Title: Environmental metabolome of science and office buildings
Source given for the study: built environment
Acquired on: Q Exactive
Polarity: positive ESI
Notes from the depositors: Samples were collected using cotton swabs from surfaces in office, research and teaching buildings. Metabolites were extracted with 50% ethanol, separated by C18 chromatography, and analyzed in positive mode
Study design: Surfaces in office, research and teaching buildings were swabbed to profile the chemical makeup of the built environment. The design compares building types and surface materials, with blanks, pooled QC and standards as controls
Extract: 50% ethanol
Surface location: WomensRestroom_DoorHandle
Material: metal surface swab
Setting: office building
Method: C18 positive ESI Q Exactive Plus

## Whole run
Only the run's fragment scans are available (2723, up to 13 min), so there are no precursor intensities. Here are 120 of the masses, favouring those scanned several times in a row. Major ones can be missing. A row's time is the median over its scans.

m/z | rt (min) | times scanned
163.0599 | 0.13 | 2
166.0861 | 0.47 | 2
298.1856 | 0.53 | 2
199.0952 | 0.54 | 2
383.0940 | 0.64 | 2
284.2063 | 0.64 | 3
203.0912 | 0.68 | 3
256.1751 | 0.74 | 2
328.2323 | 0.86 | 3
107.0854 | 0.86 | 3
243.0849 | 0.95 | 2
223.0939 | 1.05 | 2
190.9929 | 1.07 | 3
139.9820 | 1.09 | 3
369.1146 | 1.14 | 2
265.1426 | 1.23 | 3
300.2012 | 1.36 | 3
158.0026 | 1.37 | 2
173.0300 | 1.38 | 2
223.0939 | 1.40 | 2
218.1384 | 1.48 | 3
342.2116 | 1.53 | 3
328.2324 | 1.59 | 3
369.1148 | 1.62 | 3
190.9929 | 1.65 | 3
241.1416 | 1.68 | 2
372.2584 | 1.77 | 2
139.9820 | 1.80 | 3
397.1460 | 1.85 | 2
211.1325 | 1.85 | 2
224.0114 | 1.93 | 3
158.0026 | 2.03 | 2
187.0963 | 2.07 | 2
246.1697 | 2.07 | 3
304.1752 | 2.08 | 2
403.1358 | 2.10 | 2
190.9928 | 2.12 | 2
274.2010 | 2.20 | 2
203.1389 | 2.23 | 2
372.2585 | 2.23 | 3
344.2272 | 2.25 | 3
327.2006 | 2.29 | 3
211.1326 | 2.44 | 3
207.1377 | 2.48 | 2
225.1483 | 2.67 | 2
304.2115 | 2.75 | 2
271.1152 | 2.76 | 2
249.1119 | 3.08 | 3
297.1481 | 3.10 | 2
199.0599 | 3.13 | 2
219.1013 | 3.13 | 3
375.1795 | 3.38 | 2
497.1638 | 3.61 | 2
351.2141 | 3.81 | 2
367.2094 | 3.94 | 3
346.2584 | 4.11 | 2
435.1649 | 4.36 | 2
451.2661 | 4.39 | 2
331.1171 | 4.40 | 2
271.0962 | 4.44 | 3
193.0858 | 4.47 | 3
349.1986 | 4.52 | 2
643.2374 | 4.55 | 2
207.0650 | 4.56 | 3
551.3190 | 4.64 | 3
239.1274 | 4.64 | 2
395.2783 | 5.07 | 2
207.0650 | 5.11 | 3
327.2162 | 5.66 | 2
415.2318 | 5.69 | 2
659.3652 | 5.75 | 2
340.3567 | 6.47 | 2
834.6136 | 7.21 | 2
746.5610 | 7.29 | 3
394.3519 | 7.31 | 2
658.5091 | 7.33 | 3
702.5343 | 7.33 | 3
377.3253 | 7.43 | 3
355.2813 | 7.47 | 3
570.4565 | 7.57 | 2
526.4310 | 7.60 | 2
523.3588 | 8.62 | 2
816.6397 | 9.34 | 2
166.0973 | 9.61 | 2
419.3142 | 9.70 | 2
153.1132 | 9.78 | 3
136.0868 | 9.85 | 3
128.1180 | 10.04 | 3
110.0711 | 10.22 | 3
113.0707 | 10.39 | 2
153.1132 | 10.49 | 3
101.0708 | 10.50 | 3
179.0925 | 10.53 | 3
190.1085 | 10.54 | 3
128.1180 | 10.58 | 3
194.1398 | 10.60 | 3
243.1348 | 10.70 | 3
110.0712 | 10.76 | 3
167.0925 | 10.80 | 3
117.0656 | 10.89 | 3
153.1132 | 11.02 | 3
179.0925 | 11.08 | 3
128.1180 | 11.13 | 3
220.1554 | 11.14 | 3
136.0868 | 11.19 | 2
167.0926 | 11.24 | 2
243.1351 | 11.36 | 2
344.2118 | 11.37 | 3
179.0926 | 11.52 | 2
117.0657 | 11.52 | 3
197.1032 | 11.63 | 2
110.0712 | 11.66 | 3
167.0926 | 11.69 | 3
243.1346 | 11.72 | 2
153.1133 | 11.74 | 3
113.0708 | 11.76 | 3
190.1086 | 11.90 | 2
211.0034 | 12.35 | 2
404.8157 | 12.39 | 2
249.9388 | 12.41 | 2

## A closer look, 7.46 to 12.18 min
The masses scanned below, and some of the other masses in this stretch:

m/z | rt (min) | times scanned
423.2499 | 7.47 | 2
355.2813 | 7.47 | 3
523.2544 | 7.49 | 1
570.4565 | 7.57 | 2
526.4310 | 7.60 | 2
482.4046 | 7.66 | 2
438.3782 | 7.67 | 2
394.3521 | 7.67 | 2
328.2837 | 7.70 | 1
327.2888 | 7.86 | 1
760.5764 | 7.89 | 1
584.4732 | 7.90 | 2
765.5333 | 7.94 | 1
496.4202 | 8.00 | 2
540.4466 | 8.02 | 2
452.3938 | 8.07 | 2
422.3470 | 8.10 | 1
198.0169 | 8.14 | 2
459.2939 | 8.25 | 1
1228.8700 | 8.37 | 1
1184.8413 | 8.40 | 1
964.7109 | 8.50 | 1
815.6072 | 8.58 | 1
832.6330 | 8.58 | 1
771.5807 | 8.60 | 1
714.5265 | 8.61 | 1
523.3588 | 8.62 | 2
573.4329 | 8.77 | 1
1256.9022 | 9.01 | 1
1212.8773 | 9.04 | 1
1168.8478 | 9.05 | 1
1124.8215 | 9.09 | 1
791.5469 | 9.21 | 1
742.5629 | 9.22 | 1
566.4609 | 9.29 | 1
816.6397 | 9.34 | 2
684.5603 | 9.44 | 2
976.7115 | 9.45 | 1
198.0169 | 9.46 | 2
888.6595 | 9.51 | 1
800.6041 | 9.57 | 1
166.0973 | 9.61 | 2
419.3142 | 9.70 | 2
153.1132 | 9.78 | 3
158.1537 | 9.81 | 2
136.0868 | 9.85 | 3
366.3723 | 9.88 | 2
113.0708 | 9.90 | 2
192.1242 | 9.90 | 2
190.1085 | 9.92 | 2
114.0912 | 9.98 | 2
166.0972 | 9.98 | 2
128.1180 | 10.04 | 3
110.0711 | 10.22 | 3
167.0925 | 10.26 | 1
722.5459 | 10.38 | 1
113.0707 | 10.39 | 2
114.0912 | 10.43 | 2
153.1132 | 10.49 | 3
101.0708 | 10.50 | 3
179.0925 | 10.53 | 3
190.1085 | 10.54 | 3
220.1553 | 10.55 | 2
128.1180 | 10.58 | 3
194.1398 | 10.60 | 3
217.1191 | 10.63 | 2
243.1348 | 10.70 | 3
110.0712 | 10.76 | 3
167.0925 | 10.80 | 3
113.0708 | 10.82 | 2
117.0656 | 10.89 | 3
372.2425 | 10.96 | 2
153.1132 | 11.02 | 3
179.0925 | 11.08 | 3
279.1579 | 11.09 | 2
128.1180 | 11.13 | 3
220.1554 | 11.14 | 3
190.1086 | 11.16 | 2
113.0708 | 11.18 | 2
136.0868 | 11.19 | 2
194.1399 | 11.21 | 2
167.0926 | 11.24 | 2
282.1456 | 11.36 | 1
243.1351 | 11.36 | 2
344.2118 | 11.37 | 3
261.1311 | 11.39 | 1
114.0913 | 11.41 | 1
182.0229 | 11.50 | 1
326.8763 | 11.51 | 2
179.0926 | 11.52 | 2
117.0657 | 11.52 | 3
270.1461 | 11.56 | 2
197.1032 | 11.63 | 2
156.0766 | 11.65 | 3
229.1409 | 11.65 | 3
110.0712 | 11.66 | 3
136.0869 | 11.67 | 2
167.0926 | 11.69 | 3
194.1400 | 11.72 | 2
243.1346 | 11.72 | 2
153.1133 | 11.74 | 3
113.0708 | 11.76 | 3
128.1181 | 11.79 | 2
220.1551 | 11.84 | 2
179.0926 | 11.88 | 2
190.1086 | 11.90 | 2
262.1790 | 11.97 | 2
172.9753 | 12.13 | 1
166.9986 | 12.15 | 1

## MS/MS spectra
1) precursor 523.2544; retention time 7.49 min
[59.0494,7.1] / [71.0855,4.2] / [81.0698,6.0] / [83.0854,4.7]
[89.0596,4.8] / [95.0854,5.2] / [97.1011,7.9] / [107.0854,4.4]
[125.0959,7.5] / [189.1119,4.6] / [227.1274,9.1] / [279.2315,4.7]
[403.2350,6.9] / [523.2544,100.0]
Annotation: By mass alone: 125.0959 C8H13O+, 107.0854 C8H11+, 97.1011 C7H13+, 95.0854 C7H11+, 89.0596 C4H9O2+, 83.0854 C6H11+, 81.0698 C6H9+, 71.0855 C5H11+, 59.0494 C3H7O+. Often a marker: 89.0596 (polyethylene glycol unit); isomers are possible. Candidate ion formulas, none certain: C28H35N4O6+, score 0.26; C27H39O10+, score 0.11.

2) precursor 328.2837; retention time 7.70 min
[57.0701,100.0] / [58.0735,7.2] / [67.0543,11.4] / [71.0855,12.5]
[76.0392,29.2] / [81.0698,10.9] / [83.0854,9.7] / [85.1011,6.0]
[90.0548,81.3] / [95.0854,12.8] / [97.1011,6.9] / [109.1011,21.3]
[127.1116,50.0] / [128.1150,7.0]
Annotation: C19H38NO3+; most likely C19H37NO3 as [M+H]+. No structure assigned. Likely class: Carboxylic acids and derivatives.
Assigned peaks: 57.0701 = C4H9+; 67.0543 = C5H7+; 71.0855 = C5H11+; 76.0392 = C2H6NO2+; 81.0698 = C6H9+; 83.0854 = C6H11+; 85.1011 = C6H13+; 90.0548 = C3H8NO2+; 95.0854 = C7H11+; 97.1011 = C7H13+; 109.1011 = C8H13+; 127.1116 = C8H15O+

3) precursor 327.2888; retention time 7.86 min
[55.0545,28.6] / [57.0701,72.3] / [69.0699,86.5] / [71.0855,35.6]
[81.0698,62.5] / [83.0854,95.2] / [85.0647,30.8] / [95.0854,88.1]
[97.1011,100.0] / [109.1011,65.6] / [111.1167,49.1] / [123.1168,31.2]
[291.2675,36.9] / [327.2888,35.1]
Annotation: The ion is C20H39O3+.
Assigned peaks: 55.0545 = C4H7+; 57.0701 = C4H9+; 69.0699 = C5H9+; 71.0855 = C5H11+; 81.0698 = C6H9+; 83.0854 = C6H11+; 85.0647 = C5H9O+; 95.0854 = C7H11+; 97.1011 = C7H13+; 109.1011 = C8H13+; 111.1167 = C8H15+; 123.1168 = C9H15+; 291.2675 = C20H35O+; 327.2888 = C20H39O3+ precursor

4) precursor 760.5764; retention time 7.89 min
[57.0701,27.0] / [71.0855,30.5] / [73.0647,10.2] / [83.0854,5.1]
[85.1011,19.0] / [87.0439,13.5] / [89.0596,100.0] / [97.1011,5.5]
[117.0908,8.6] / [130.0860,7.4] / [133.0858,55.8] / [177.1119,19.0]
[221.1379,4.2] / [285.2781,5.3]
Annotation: Tentatively CCCCCCCCCCCCCCOCCOCCOCCOCCOCCOCCOCCOCCOCCOCCOCCOCCO or a related isomer (C38H78O13, [M+NH4]+). Likely class: Organooxygen compounds.
Assigned peaks: 57.0701 = C4H9+; 71.0855 = C5H11+; 73.0647 = C4H9O+; 83.0854 = C6H11+; 85.1011 = C6H13+; 87.0439 = C4H7O2+; 89.0596 = C4H9O2+; 97.1011 = C7H13+; 117.0908 = C6H13O2+; 133.0858 = C6H13O3+; 177.1119 = C8H17O4+; 221.1379 = C10H21O5+; 285.2781 = C18H37O2+

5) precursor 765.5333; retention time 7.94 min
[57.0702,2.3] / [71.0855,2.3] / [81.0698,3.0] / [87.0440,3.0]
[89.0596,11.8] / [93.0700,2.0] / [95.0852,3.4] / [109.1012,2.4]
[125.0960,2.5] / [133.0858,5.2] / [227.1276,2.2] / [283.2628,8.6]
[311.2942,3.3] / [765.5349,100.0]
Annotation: Elutes with scan 4, and together they fit one molecule, C38H78O13, as [M+NH4]+ there and [M+Na]+ here. From this scan alone: By mass alone: 133.0858 C6H13O3+, 125.0960 C8H13O+, 109.1012 C8H13+, 95.0852 C7H11+, 93.0700 C7H9+, 89.0596 C4H9O2+, 87.0440 C4H7O2+, 81.0698 C6H9+, 71.0855 C5H11+, 57.0702 C4H9+. Often a marker: 133.0858 (polyethylene glycol unit), 89.0596 (polyethylene glycol unit); isomers are possible.

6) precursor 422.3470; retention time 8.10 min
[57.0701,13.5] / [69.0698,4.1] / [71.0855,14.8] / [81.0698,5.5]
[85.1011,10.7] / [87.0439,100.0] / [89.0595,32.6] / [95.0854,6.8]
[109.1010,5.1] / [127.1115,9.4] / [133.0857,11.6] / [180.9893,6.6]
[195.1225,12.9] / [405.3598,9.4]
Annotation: C22H48NO6+; most likely C22H44O6 as [M+NH4]+. No structure assigned.
Assigned peaks: 57.0701 = C4H9+; 69.0698 = C5H9+; 71.0855 = C5H11+; 81.0698 = C6H9+; 85.1011 = C6H13+; 87.0439 = C4H7O2+; 95.0854 = C7H11+; 109.1010 = C8H13+; 127.1115 = C8H15O+; 195.1225 = C8H19O5+

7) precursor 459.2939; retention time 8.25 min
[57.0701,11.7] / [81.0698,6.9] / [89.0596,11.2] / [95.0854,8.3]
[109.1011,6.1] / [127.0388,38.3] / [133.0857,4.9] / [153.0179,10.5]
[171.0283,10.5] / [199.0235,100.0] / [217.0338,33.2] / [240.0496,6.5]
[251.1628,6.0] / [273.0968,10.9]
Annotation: C24H43O8+; most likely C24H42O8 as [M+H]+. No structure assigned. Likely class: Carboxylic acids and derivatives.
Assigned peaks: 57.0701 = C4H9+; 81.0698 = C6H9+; 89.0596 = C4H9O2+; 95.0854 = C7H11+; 109.1011 = C8H13+; 127.0388 = C6H7O3+; 133.0857 = C6H13O3+; 153.0179 = C7H5O4+; 171.0283 = C7H7O5+; 199.0235 = C8H7O6+; 217.0338 = C8H9O7+; 273.0968 = C12H17O7+
Possible structures for C24H42O8 [M+H]+ (probability): tetrabutyl butane-1,2,3,4-tetracarboxylate, CCCCOC(=O)CC(C(=O)OCCCC)C(CC(=O)OCCCC)C(=O)OCCCC, p=37%; tetrakis(2-methylpropyl) butane-1,2,3,4-tetracarboxylate, CC(C)COC(=O)CC(C(=O)OCC(C)C)C(CC(=O)OCC(C)C)C(=O)OCC(C)C, p=13%; tetrabutan-2-yl butane-1,2,3,4-tetracarboxylate, CCC(C)OC(=O)CC(C(=O)OC(C)CC)C(CC(=O)OC(C)CC)C(=O)OC(C)CC, p=4%; tetratert-butyl butane-1,2,3,4-tetracarboxylate, CC(C)(C)OC(=O)CC(C(=O)OC(C)(C)C)C(CC(=O)OC(C)(C)C)C(=O)OC(C)(C)C, p=3%; something else, p=43%

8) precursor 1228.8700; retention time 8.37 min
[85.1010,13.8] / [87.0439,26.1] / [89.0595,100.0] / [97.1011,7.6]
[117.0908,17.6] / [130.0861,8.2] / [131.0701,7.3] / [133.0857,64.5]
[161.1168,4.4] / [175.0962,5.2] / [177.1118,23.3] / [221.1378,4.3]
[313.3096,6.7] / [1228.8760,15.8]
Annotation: C60H126NO23+; most likely C60H122O23 as [M+NH4]+. No structure assigned.
Assigned peaks: 85.1010 = C6H13+; 87.0439 = C4H7O2+; 89.0595 = C4H9O2+; 97.1011 = C7H13+; 117.0908 = C6H13O2+; 131.0701 = C6H11O3+; 133.0857 = C6H13O3+; 161.1168 = C8H17O3+; 175.0962 = C8H15O4+; 177.1118 = C8H17O4+; 221.1378 = C10H21O5+; 313.3096 = C20H41O2+; 1228.8760 = C60H126NO23+ precursor
Possible structures for C60H122O23 [M+NH4]+ (probability): CCCCCCCCCCCCCCCCOCCOCCOCCOCCOCCOCCOCCOCCOCCOCCOCCOCCOCCOCCOCCOCCOCCOCCOCCOCCOCCOCCO, p=34%; CCCCCCCCCCCCCCC(C)OCCOCCOCCOCCOCCOCCOCCOCCOCCOCCOCCOCCOCCOCCOCCOCCOCCOCCOCCOCCOCCOCCO (in silico), p=3%; something else, p=63%

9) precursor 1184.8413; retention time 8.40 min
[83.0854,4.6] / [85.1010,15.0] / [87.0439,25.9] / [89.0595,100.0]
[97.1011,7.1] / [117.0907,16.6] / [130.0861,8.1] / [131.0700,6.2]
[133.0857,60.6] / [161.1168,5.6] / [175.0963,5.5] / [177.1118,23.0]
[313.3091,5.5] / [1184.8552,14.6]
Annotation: C58H122NO22+; most likely C58H118O22 as [M+NH4]+. No structure assigned.
Assigned peaks: 83.0854 = C6H11+; 85.1010 = C6H13+; 87.0439 = C4H7O2+; 89.0595 = C4H9O2+; 97.1011 = C7H13+; 117.0907 = C6H13O2+; 131.0700 = C6H11O3+; 133.0857 = C6H13O3+; 161.1168 = C8H17O3+; 175.0963 = C8H15O4+; 177.1118 = C8H17O4+; 313.3091 = C20H41O2+; 1184.8552 = C58H122NO22+ precursor
Possible structures for C58H118O22 [M+NH4]+ (probability): CCCCCCCCCCCCCCCCOCCOCCOCCOCCOCCOCCOCCOCCOCCOCCOCCOCCOCCOCCOCCOCCOCCOCCOCCOCCOCCO, p=21%; something else, p=79%

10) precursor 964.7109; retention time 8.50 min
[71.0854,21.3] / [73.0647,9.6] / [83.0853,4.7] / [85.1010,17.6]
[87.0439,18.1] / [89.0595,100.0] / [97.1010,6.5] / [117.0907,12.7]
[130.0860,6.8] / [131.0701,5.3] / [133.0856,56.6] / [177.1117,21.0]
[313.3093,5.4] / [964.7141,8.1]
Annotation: C48H102NO17+; most likely C48H98O17 as [M+NH4]+. No structure assigned.
Assigned peaks: 71.0854 = C5H11+; 73.0647 = C4H9O+; 83.0853 = C6H11+; 85.1010 = C6H13+; 87.0439 = C4H7O2+; 89.0595 = C4H9O2+; 97.1010 = C7H13+; 117.0907 = C6H13O2+; 131.0701 = C6H11O3+; 133.0856 = C6H13O3+; 177.1117 = C8H17O4+; 313.3093 = C20H41O2+; 964.7141 = C48H102NO17+ precursor

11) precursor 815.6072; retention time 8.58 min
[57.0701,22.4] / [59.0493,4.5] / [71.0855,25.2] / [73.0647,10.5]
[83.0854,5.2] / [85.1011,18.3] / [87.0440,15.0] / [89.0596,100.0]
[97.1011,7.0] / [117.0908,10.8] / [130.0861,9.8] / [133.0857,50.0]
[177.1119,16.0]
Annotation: The ion is C42H87O14+. This ion alone may not settle the call.
Assigned peaks: 57.0701 = C4H9+; 59.0493 = C3H7O+; 71.0855 = C5H11+; 73.0647 = C4H9O+; 83.0854 = C6H11+; 85.1011 = C6H13+; 87.0440 = C4H7O2+; 89.0596 = C4H9O2+; 97.1011 = C7H13+; 117.0908 = C6H13O2+; 133.0857 = C6H13O3+; 177.1119 = C8H17O4+

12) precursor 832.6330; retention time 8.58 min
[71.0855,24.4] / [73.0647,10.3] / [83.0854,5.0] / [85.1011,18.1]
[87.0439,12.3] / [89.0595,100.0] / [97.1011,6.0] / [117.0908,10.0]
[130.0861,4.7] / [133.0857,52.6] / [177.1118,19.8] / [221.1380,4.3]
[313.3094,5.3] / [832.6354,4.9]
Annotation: Tentatively CCCCCCCCCCCCCCCCOCCOCCOCCOCCOCCOCCOCCOCCOCCOCCOCCOCCOCCO or a related isomer (C42H86O14, [M+NH4]+). Likely class: Organooxygen compounds.
Assigned peaks: 71.0855 = C5H11+; 73.0647 = C4H9O+; 83.0854 = C6H11+; 85.1011 = C6H13+; 87.0439 = C4H7O2+; 89.0595 = C4H9O2+; 97.1011 = C7H13+; 117.0908 = C6H13O2+; 133.0857 = C6H13O3+; 177.1118 = C8H17O4+; 221.1380 = C10H21O5+; 313.3094 = C20H41O2+; 832.6354 = C42H90NO14+ precursor

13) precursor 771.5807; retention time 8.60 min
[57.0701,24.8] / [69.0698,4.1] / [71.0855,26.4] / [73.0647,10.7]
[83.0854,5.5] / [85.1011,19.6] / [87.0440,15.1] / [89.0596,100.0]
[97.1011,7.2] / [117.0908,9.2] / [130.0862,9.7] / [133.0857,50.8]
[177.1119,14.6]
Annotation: The ion is C40H83O13+. Likely class: Organooxygen compounds.
Assigned peaks: 57.0701 = C4H9+; 69.0698 = C5H9+; 71.0855 = C5H11+; 73.0647 = C4H9O+; 83.0854 = C6H11+; 85.1011 = C6H13+; 87.0440 = C4H7O2+; 89.0596 = C4H9O2+; 97.1011 = C7H13+; 117.0908 = C6H13O2+; 133.0857 = C6H13O3+; 177.1119 = C8H17O4+

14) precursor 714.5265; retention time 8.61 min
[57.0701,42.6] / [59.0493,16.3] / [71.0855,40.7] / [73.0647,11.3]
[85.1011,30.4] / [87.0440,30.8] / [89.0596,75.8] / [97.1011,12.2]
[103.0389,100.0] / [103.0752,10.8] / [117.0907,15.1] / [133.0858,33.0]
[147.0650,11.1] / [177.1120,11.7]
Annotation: By mass alone: 147.0650 C6H11O4+, 133.0858 C6H13O3+, 117.0907 C6H13O2+, 103.0752 C5H11O2+, 103.0389 C4H7O3+, 97.1011 C7H13+, 89.0596 C4H9O2+, 87.0440 C4H7O2+, 85.1011 C6H13+, 73.0647 C4H9O+, 71.0855 C5H11+, 59.0493 C3H7O+, 57.0701 C4H9+. Often a marker: 133.0858 (polyethylene glycol unit), 89.0596 (polyethylene glycol unit); isomers are possible. Candidate ion formulas, none certain: C36H77NO10P+, score 0.20.

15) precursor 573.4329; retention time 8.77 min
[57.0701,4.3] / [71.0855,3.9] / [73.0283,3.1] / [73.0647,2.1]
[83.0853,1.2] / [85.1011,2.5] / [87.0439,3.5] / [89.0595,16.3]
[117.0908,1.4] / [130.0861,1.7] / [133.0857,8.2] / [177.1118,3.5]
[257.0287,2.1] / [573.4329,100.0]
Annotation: Tentatively CCCCCCCCCCCCCCCCOCCOCCOCCOCCOCCOCCOCCO or a related isomer (C30H62O8, [M+Na]+). Likely class: Organooxygen compounds. This ion alone may not settle the call.
Assigned peaks: 57.0701 = C4H9+; 71.0855 = C5H11+; 73.0283 = C3H5O2+; 73.0647 = C4H9O+; 83.0853 = C6H11+; 85.1011 = C6H13+; 87.0439 = C4H7O2+; 117.0908 = C6H13O2+; 573.4329 = C30H62NaO8+ precursor

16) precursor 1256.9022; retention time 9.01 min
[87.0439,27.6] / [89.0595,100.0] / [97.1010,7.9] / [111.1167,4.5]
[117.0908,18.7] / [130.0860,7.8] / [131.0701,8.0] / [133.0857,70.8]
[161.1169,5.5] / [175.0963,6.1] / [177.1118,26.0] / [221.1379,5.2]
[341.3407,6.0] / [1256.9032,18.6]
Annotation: C62H130NO23+; most likely C62H126O23 as [M+NH4]+. No structure assigned.
Assigned peaks: 87.0439 = C4H7O2+; 89.0595 = C4H9O2+; 97.1010 = C7H13+; 111.1167 = C8H15+; 117.0908 = C6H13O2+; 131.0701 = C6H11O3+; 133.0857 = C6H13O3+; 161.1169 = C8H17O3+; 175.0963 = C8H15O4+; 177.1118 = C8H17O4+; 221.1379 = C10H21O5+; 341.3407 = C22H45O2+; 1256.9032 = C62H130NO23+ precursor
Possible structures for C62H126O23 [M+NH4]+ (probability): CCCCCCCCCCCCCCCCCCOCCOCCOCCOCCOCCOCCOCCOCCOCCOCCOCCOCCOCCOCCOCCOCCOCCOCCOCCOCCOCCOCCO, p=41%; something else, p=59%

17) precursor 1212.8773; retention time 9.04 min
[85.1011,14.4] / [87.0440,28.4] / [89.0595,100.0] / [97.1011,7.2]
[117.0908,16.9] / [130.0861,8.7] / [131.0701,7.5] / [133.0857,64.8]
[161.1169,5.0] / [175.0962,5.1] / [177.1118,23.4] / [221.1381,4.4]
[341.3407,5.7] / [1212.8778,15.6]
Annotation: C60H126NO22+; most likely C60H122O22 as [M+NH4]+. No structure assigned.
Assigned peaks: 85.1011 = C6H13+; 87.0440 = C4H7O2+; 89.0595 = C4H9O2+; 97.1011 = C7H13+; 117.0908 = C6H13O2+; 131.0701 = C6H11O3+; 133.0857 = C6H13O3+; 161.1169 = C8H17O3+; 175.0962 = C8H15O4+; 177.1118 = C8H17O4+; 221.1381 = C10H21O5+; 341.3407 = C22H45O2+; 1212.8778 = C60H126NO22+ precursor
Possible structures for C60H122O22 [M+NH4]+ (probability): CCCCCCCCCCCCCCCCCCOCCOCCOCCOCCOCCOCCOCCOCCOCCOCCOCCOCCOCCOCCOCCOCCOCCOCCOCCOCCOCCO, p=42%; something else, p=58%

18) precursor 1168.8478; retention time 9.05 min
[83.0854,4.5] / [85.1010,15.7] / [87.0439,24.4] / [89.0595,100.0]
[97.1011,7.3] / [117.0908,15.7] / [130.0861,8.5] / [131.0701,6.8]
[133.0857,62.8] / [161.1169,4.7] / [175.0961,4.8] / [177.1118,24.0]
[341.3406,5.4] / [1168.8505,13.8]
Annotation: Tentatively CCCCCCCCCCCCCCCCCCOCCOCCOCCOCCOCCOCCOCCOCCOCCOCCOCCOCCOCCOCCOCCOCCOCCOCCOCCOCCO or a related isomer (C58H118O21, [M+NH4]+).
Assigned peaks: 83.0854 = C6H11+; 85.1010 = C6H13+; 87.0439 = C4H7O2+; 89.0595 = C4H9O2+; 97.1011 = C7H13+; 117.0908 = C6H13O2+; 131.0701 = C6H11O3+; 133.0857 = C6H13O3+; 161.1169 = C8H17O3+; 175.0961 = C8H15O4+; 177.1118 = C8H17O4+; 341.3406 = C22H45O2+; 1168.8505 = C58H122NO21+ precursor

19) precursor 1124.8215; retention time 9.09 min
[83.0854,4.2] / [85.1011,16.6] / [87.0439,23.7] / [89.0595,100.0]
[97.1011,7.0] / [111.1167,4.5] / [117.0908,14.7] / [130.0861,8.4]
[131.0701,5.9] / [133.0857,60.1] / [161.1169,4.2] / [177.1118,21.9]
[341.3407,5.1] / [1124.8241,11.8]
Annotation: Tentatively CCCCCCCCCCCCCCCCCCOCCOCCOCCOCCOCCOCCOCCOCCOCCOCCOCCOCCOCCOCCOCCOCCOCCOCCOCCO or a related isomer (C56H114O20, [M+NH4]+).
Assigned peaks: 83.0854 = C6H11+; 85.1011 = C6H13+; 87.0439 = C4H7O2+; 89.0595 = C4H9O2+; 97.1011 = C7H13+; 111.1167 = C8H15+; 117.0908 = C6H13O2+; 131.0701 = C6H11O3+; 133.0857 = C6H13O3+; 161.1169 = C8H17O3+; 177.1118 = C8H17O4+; 341.3407 = C22H45O2+; 1124.8241 = C56H118NO20+ precursor
Possible structures for C56H114O20 [M+NH4]+ (probability): CCCCCCCCCCCCCCCCCCOCCOCCOCCOCCOCCOCCOCCOCCOCCOCCOCCOCCOCCOCCOCCOCCOCCOCCOCCO, p=41%; something else, p=59%

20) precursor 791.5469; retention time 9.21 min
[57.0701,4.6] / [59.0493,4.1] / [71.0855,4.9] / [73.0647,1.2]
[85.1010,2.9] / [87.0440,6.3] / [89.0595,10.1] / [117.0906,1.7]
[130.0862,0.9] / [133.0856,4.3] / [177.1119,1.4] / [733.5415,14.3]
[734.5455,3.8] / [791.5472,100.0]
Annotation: Tentatively CCCCCCCCCCCCCCCCCCOCCOCCOCCOCCOCCOCCOCCOCCOCCOCCOCC(=O)O or a related isomer (C40H80O13, [M+Na]+). This ion alone may not settle the call.
Assigned peaks: 57.0701 = C4H9+; 59.0493 = C3H7O+; 71.0855 = C5H11+; 73.0647 = C4H9O+; 85.1010 = C6H13+; 87.0440 = C4H7O2+; 89.0595 = C4H9O2+; 117.0906 = C6H13O2+; 133.0856 = C6H13O3+; 177.1119 = C8H17O4+; 733.5415 = C38H78NaO11+; 791.5472 = C40H80NaO13+ precursor

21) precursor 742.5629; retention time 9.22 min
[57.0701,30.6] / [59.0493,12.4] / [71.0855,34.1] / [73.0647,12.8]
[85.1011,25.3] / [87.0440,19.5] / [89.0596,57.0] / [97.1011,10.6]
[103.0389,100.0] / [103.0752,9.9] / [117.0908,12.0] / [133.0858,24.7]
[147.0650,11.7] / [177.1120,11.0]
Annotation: Tentatively CCCCCCCCCCCCCCCCCCOCCOCCOCCOCCOCCOCCOCCOCCOCCOCC(=O)O or a related isomer (C38H76O12, [M+NH4]+). Likely class: Carboxylic acids and derivatives.
Assigned peaks: 57.0701 = C4H9+; 59.0493 = C3H7O+; 71.0855 = C5H11+; 73.0647 = C4H9O+; 85.1011 = C6H13+; 87.0440 = C4H7O2+; 89.0596 = C4H9O2+; 97.1011 = C7H13+; 103.0389 = C4H7O3+; 103.0752 = C5H11O2+; 117.0908 = C6H13O2+; 133.0858 = C6H13O3+; 147.0650 = C6H11O4+; 177.1120 = C8H17O4+

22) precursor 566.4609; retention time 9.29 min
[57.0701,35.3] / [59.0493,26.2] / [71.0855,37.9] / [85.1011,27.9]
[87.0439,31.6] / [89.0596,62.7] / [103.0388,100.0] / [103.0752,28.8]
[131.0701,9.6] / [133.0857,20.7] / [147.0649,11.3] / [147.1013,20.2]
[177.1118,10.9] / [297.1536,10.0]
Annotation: C30H64NO8+; most likely C30H60O8 as [M+NH4]+. No structure assigned.
Assigned peaks: 57.0701 = C4H9+; 59.0493 = C3H7O+; 71.0855 = C5H11+; 85.1011 = C6H13+; 87.0439 = C4H7O2+; 103.0388 = C4H7O3+; 103.0752 = C5H11O2+; 131.0701 = C6H11O3+; 147.0649 = C6H11O4+; 147.1013 = C7H15O3+; 297.1536 = C12H25O8+
Possible structures for C30H60O8 [M+NH4]+ (probability): CCCCCCCCCCCCCCCCCCOCCOCCOCCOCCOCCOCC(=O)O, p=44%; CC(C)CCCCCCCCCCCCCCCOCCOCCOCCOCCOCCOCC(=O)O, p=9%; something else, p=47%

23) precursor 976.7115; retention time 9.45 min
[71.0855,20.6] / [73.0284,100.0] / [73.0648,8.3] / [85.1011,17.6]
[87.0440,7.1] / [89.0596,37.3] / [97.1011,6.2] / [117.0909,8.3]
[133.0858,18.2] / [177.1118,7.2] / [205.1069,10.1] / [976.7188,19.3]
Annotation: By mass alone: 133.0858 C6H13O3+, 117.0909 C6H13O2+, 97.1011 C7H13+, 89.0596 C4H9O2+, 87.0440 C4H7O2+, 85.1011 C6H13+, 73.0648 C4H9O+, 73.0284 C3H5O2+, 71.0855 C5H11+. Often a marker: 133.0858 (polyethylene glycol unit), 89.0596 (polyethylene glycol unit); isomers are possible.

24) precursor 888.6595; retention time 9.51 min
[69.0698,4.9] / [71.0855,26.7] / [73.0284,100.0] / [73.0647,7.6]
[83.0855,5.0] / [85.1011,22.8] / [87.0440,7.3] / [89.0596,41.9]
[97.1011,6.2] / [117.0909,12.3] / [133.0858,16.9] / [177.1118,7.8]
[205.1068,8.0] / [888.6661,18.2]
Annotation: By mass alone: 133.0858 C6H13O3+, 117.0909 C6H13O2+, 97.1011 C7H13+, 89.0596 C4H9O2+, 87.0440 C4H7O2+, 85.1011 C6H13+, 73.0647 C4H9O+, 73.0284 C3H5O2+, 71.0855 C5H11+. Often a marker: 133.0858 (polyethylene glycol unit), 89.0596 (polyethylene glycol unit); isomers are possible.

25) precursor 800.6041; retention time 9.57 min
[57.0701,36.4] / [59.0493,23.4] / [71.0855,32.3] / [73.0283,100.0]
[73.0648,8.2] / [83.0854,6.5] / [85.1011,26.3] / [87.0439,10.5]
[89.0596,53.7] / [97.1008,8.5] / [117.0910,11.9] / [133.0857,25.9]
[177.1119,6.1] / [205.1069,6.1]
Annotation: By mass alone: 133.0857 C6H13O3+, 117.0910 C6H13O2+, 97.1008 C7H13+, 89.0596 C4H9O2+, 87.0439 C4H7O2+, 85.1011 C6H13+, 83.0854 C6H11+, 73.0648 C4H9O+, 73.0283 C3H5O2+, 71.0855 C5H11+, 59.0493 C3H7O+, 57.0701 C4H9+. Often a marker: 133.0857 (polyethylene glycol unit), 89.0596 (polyethylene glycol unit); isomers are possible.

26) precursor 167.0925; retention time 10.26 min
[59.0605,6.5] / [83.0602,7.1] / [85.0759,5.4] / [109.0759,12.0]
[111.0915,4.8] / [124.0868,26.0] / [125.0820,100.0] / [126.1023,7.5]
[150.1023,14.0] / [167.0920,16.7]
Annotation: C7H11N4O+; most likely C7H10N4O as [M+H]+. No structure assigned. Likely class: Organonitrogen compounds.
Assigned peaks: 59.0605 = C2H7N2+; 83.0602 = C4H7N2+; 85.0759 = C4H9N2+; 109.0759 = C6H9N2+; 111.0915 = C6H11N2+; 124.0868 = C6H10N3+; 125.0820 = C5H9N4+; 167.0920 = C7H11N4O+ precursor
Possible structures for C7H10N4O [M+H]+ (probability): CC(=O)Nc1nc(C)nc(C)n1 (in silico), p=9%; CC(=O)Nc1nnc(C)c(C)n1 (in silico), p=5%; N-(4-amino-2-methylpyrimidin-5-yl)acetamide, CC(=O)Nc1cnc(C)nc1N, p=4%; something else, p=82%

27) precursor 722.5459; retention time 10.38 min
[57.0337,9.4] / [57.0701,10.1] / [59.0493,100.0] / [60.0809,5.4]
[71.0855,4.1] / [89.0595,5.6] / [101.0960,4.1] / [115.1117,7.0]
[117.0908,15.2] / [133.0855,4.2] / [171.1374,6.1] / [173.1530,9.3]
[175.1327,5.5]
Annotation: By mass alone: 173.1530 C10H21O2+, 171.1374 C10H19O2+, 117.0908 C6H13O2+, 115.1117 C7H15O+, 89.0595 C4H9O2+, 60.0809 C3H10N+, 59.0493 C3H7O+, 57.0701 C4H9+, 57.0337 C3H5O+. Candidate ion formulas, none certain: C42H77NO6P+, score 0.47.

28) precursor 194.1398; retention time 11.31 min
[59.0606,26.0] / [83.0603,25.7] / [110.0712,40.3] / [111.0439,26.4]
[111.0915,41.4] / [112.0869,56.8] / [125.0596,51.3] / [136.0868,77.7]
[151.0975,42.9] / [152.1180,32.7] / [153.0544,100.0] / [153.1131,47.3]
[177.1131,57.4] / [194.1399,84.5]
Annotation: Ion formula probably C9H16N5+.
Assigned peaks: 59.0606 = C2H7N2+; 83.0603 = C4H7N2+; 110.0712 = C5H8N3+; 111.0915 = C6H11N2+; 112.0869 = C5H10N3+; 136.0868 = C7H10N3+; 151.0975 = C7H11N4+; 152.1180 = C8H14N3+; 153.1131 = C7H13N4+; 194.1399 = C9H16N5+ precursor

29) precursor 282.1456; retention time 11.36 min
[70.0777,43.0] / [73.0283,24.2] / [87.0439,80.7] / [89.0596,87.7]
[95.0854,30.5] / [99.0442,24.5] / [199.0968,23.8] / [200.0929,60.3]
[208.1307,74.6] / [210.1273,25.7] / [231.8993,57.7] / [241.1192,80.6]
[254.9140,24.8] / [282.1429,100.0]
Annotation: By mass alone: 99.0442 C5H7O2+, 95.0854 C7H11+, 89.0596 C4H9O2+, 87.0439 C4H7O2+, 73.0283 C3H5O2+. Often a marker: 89.0596 (polyethylene glycol unit); isomers are possible.

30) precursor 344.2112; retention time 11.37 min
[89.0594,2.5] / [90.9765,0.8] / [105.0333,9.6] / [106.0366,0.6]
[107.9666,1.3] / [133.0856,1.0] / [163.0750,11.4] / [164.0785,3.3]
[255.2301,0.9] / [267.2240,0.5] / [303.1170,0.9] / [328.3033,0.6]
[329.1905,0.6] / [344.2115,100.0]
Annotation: By mass alone: 133.0856 C6H13O3+, 89.0594 C4H9O2+. Often a marker: 89.0594 (polyethylene glycol unit); isomers are possible.

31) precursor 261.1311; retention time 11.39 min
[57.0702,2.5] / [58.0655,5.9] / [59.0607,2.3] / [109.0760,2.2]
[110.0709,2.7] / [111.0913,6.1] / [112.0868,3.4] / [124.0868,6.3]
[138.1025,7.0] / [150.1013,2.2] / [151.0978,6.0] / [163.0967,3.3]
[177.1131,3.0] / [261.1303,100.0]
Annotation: By mass alone: 163.0967 C7H15O4+, 151.0978 C7H11N4+, 138.1025 C7H12N3+, 124.0868 C6H10N3+, 112.0868 C5H10N3+, 111.0913 C6H11N2+, 110.0709 C5H8N3+, 109.0760 C6H9N2+, 59.0607 C2H7N2+, 58.0655 C3H8N+, 57.0702 C4H9+. Often a marker: 110.0709 (histidine immonium); isomers are possible.

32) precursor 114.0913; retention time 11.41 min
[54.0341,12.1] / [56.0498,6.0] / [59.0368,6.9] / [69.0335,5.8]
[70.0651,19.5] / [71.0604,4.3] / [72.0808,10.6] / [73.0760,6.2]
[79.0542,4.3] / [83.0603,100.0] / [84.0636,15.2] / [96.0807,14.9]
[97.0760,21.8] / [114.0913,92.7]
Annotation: C6H12NO+; most likely C6H11NO as [M+H]+. No structure assigned.

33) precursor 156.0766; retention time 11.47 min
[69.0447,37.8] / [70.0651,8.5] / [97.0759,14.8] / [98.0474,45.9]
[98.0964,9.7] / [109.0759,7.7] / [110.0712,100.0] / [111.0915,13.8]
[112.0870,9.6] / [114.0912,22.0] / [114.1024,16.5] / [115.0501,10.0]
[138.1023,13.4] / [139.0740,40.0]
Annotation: [M+H]+ of C6H9N3O2, probably histidine, NC(Cc1c[nH]cn1)C(=O)O.
Assigned peaks: 69.0447 = C3H5N2+; 70.0651 = C4H8N+; 97.0759 = C5H9N2+; 110.0712 = C5H8N3+ histidine immonium; 112.0870 = C5H10N3+; 115.0501 = C4H7N2O2+; 139.0740 = C6H9N3O+•
Possible structures for C6H9N3O2 [M+H]+ (probability): histidine, NC(Cc1c[nH]cn1)C(=O)O, p=76%; something else, p=24%

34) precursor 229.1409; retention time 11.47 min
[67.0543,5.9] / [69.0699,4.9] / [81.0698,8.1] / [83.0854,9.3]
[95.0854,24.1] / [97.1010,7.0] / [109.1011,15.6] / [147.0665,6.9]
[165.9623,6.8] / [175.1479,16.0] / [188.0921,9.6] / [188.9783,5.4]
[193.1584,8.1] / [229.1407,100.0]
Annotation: Unassigned.

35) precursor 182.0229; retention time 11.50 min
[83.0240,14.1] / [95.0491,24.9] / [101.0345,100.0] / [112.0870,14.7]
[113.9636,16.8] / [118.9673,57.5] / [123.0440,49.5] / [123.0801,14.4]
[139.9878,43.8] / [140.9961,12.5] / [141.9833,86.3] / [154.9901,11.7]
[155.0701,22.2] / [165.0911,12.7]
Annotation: By mass alone: 101.0345 C3H5N2O2+.

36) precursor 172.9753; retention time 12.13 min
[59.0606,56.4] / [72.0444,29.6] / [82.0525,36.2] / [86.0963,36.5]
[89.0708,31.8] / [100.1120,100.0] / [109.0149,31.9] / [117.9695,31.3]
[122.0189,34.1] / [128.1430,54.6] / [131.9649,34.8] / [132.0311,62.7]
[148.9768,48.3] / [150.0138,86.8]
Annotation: Unknown.

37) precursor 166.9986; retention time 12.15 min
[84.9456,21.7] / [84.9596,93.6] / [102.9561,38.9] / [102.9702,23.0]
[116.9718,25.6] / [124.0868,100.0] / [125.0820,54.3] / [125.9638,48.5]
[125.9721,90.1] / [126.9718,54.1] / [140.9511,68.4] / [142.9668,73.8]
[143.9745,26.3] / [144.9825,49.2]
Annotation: Likely inorganic or metal-containing ion.

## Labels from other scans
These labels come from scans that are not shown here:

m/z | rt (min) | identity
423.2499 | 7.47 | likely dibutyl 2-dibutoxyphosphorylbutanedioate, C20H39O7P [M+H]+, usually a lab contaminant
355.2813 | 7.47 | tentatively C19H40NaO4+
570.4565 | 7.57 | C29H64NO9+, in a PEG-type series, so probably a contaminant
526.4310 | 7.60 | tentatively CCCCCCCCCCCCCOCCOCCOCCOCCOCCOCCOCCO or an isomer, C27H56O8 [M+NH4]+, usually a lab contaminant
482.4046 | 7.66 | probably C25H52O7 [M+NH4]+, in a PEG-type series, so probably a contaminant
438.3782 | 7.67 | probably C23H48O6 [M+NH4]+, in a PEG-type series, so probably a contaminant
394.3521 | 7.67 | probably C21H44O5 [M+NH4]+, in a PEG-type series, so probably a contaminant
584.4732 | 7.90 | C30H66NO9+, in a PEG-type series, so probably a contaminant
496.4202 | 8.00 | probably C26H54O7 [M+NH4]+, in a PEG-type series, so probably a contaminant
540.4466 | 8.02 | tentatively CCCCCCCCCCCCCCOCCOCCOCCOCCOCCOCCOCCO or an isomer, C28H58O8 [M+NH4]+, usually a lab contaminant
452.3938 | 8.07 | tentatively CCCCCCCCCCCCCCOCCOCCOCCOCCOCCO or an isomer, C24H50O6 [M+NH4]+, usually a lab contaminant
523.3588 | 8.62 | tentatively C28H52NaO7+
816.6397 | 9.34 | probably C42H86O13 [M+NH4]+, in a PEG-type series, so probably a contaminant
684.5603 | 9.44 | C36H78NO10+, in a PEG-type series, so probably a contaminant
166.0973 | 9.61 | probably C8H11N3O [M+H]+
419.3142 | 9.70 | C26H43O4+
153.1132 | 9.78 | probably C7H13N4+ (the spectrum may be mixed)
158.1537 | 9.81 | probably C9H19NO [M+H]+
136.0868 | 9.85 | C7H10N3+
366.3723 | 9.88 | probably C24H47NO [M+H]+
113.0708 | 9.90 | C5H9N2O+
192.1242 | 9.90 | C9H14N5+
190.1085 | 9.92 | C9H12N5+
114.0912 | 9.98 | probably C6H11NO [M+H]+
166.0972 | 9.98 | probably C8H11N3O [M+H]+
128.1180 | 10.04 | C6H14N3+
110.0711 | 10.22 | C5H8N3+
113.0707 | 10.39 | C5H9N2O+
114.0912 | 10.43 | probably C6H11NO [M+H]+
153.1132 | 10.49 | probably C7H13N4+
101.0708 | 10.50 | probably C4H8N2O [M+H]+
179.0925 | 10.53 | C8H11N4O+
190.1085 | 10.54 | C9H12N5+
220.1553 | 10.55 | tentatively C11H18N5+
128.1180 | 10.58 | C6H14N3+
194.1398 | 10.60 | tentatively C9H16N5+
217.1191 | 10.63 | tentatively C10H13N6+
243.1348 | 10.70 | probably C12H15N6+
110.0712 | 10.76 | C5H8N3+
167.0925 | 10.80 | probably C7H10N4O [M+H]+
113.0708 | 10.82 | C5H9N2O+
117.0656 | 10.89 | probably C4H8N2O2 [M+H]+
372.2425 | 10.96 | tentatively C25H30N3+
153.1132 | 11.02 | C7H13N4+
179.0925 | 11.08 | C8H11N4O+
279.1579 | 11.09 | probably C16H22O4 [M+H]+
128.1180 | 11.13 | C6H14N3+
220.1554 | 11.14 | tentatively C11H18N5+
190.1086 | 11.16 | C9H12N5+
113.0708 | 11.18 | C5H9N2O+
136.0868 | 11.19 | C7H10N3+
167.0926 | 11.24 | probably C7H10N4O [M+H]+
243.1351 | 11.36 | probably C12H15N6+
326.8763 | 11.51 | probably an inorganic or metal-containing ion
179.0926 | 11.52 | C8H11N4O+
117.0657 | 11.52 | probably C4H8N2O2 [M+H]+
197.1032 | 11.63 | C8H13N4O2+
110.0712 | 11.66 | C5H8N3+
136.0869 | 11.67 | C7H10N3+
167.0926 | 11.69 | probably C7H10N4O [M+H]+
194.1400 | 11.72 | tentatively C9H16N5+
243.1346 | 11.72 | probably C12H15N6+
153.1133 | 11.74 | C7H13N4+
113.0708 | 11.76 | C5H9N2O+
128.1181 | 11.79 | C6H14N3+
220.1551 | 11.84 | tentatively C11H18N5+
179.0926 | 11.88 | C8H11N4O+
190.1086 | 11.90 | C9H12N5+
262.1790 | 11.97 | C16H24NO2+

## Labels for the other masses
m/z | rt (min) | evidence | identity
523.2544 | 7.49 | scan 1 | unlabelled
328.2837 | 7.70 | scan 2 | probably C19H37NO3 [M+H]+
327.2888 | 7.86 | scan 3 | C20H39O3+
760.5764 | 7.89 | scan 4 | tentatively CCCCCCCCCCCCCCOCCOCCOCCOCCOCCOCCOCCOCCOCCOCCOCCOCCO or an isomer, C38H78O13 [M+NH4]+, usually a lab contaminant
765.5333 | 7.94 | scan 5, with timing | probably [M+Na]+ of the molecule that gives 760.5764 (C38H78O13), usually a lab contaminant
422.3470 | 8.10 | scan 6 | probably C22H44O6 [M+NH4]+, in a PEG-type series, so probably a contaminant
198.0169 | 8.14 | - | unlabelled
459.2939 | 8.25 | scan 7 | probably C24H42O8 [M+H]+
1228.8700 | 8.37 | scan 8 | probably C60H122O23 [M+NH4]+, in a PEG-type series, so probably a contaminant
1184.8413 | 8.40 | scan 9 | probably C58H118O22 [M+NH4]+, in a PEG-type series, so probably a contaminant
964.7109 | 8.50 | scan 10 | probably C48H98O17 [M+NH4]+, in a PEG-type series, so probably a contaminant
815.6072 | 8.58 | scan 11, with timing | probably [M+H]+ of the molecule that gives 832.6330 (C42H86O14), usually a lab contaminant
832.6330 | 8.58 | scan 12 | tentatively CCCCCCCCCCCCCCCCOCCOCCOCCOCCOCCOCCOCCOCCOCCOCCOCCOCCOCCO or an isomer, C42H86O14 [M+NH4]+, usually a lab contaminant
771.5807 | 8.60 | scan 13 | C40H83O13+
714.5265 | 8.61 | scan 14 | unlabelled
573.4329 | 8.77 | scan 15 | tentatively CCCCCCCCCCCCCCCCOCCOCCOCCOCCOCCOCCOCCO or an isomer, C30H62O8 [M+Na]+, usually a lab contaminant
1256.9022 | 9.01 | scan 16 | probably C62H126O23 [M+NH4]+, in a PEG-type series, so probably a contaminant
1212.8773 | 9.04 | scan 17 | probably C60H122O22 [M+NH4]+, in a PEG-type series, so probably a contaminant
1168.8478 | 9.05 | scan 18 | tentatively CCCCCCCCCCCCCCCCCCOCCOCCOCCOCCOCCOCCOCCOCCOCCOCCOCCOCCOCCOCCOCCOCCOCCOCCOCCOCCO or an isomer, C58H118O21 [M+NH4]+, usually a lab contaminant
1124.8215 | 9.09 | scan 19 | tentatively CCCCCCCCCCCCCCCCCCOCCOCCOCCOCCOCCOCCOCCOCCOCCOCCOCCOCCOCCOCCOCCOCCOCCOCCOCCO or an isomer, C56H114O20 [M+NH4]+, usually a lab contaminant
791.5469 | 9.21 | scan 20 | tentatively CCCCCCCCCCCCCCCCCCOCCOCCOCCOCCOCCOCCOCCOCCOCCOCCOCC(=O)O or an isomer, C40H80O13 [M+Na]+, usually a lab contaminant
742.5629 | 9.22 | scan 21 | tentatively CCCCCCCCCCCCCCCCCCOCCOCCOCCOCCOCCOCCOCCOCCOCCOCC(=O)O or an isomer, C38H76O12 [M+NH4]+, usually a lab contaminant
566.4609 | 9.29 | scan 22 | probably C30H60O8 [M+NH4]+
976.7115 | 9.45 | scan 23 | unlabelled
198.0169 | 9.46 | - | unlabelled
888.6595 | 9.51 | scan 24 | unlabelled
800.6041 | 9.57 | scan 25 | unlabelled
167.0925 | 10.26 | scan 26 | probably C7H10N4O [M+H]+
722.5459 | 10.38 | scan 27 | unlabelled
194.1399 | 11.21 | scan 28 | tentatively C9H16N5+
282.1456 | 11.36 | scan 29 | unlabelled
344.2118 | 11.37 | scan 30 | unlabelled
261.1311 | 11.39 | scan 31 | unlabelled
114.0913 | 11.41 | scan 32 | probably C6H11NO [M+H]+
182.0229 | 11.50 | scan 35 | unlabelled
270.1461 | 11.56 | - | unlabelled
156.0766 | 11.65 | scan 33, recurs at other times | likely histidine, C6H9N3O2 [M+H]+ (perhaps background, or a peak's tail)
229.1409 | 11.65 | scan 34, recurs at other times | unlabelled (perhaps background, or a peak's tail)
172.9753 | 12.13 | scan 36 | unlabelled
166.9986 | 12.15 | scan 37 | probably an inorganic or metal-containing ion

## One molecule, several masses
- At 7.89 min, 2 masses probably come from one molecule, tentatively CCCCCCCCCCCCCCOCCOCCOCCOCCOCCOCCOCCOCCOCCOCCOCCOCCO or an isomer (C38H78O13), usually a lab contaminant: 760.5764 [M+NH4]+ and 765.5333 [M+Na]+.
- At 8.58 min, 2 masses probably come from one molecule, tentatively CCCCCCCCCCCCCCCCOCCOCCOCCOCCOCCOCCOCCOCCOCCOCCOCCOCCOCCO or an isomer (C42H86O14), usually a lab contaminant: 832.6330 [M+NH4]+ and 815.6072 [M+H]+.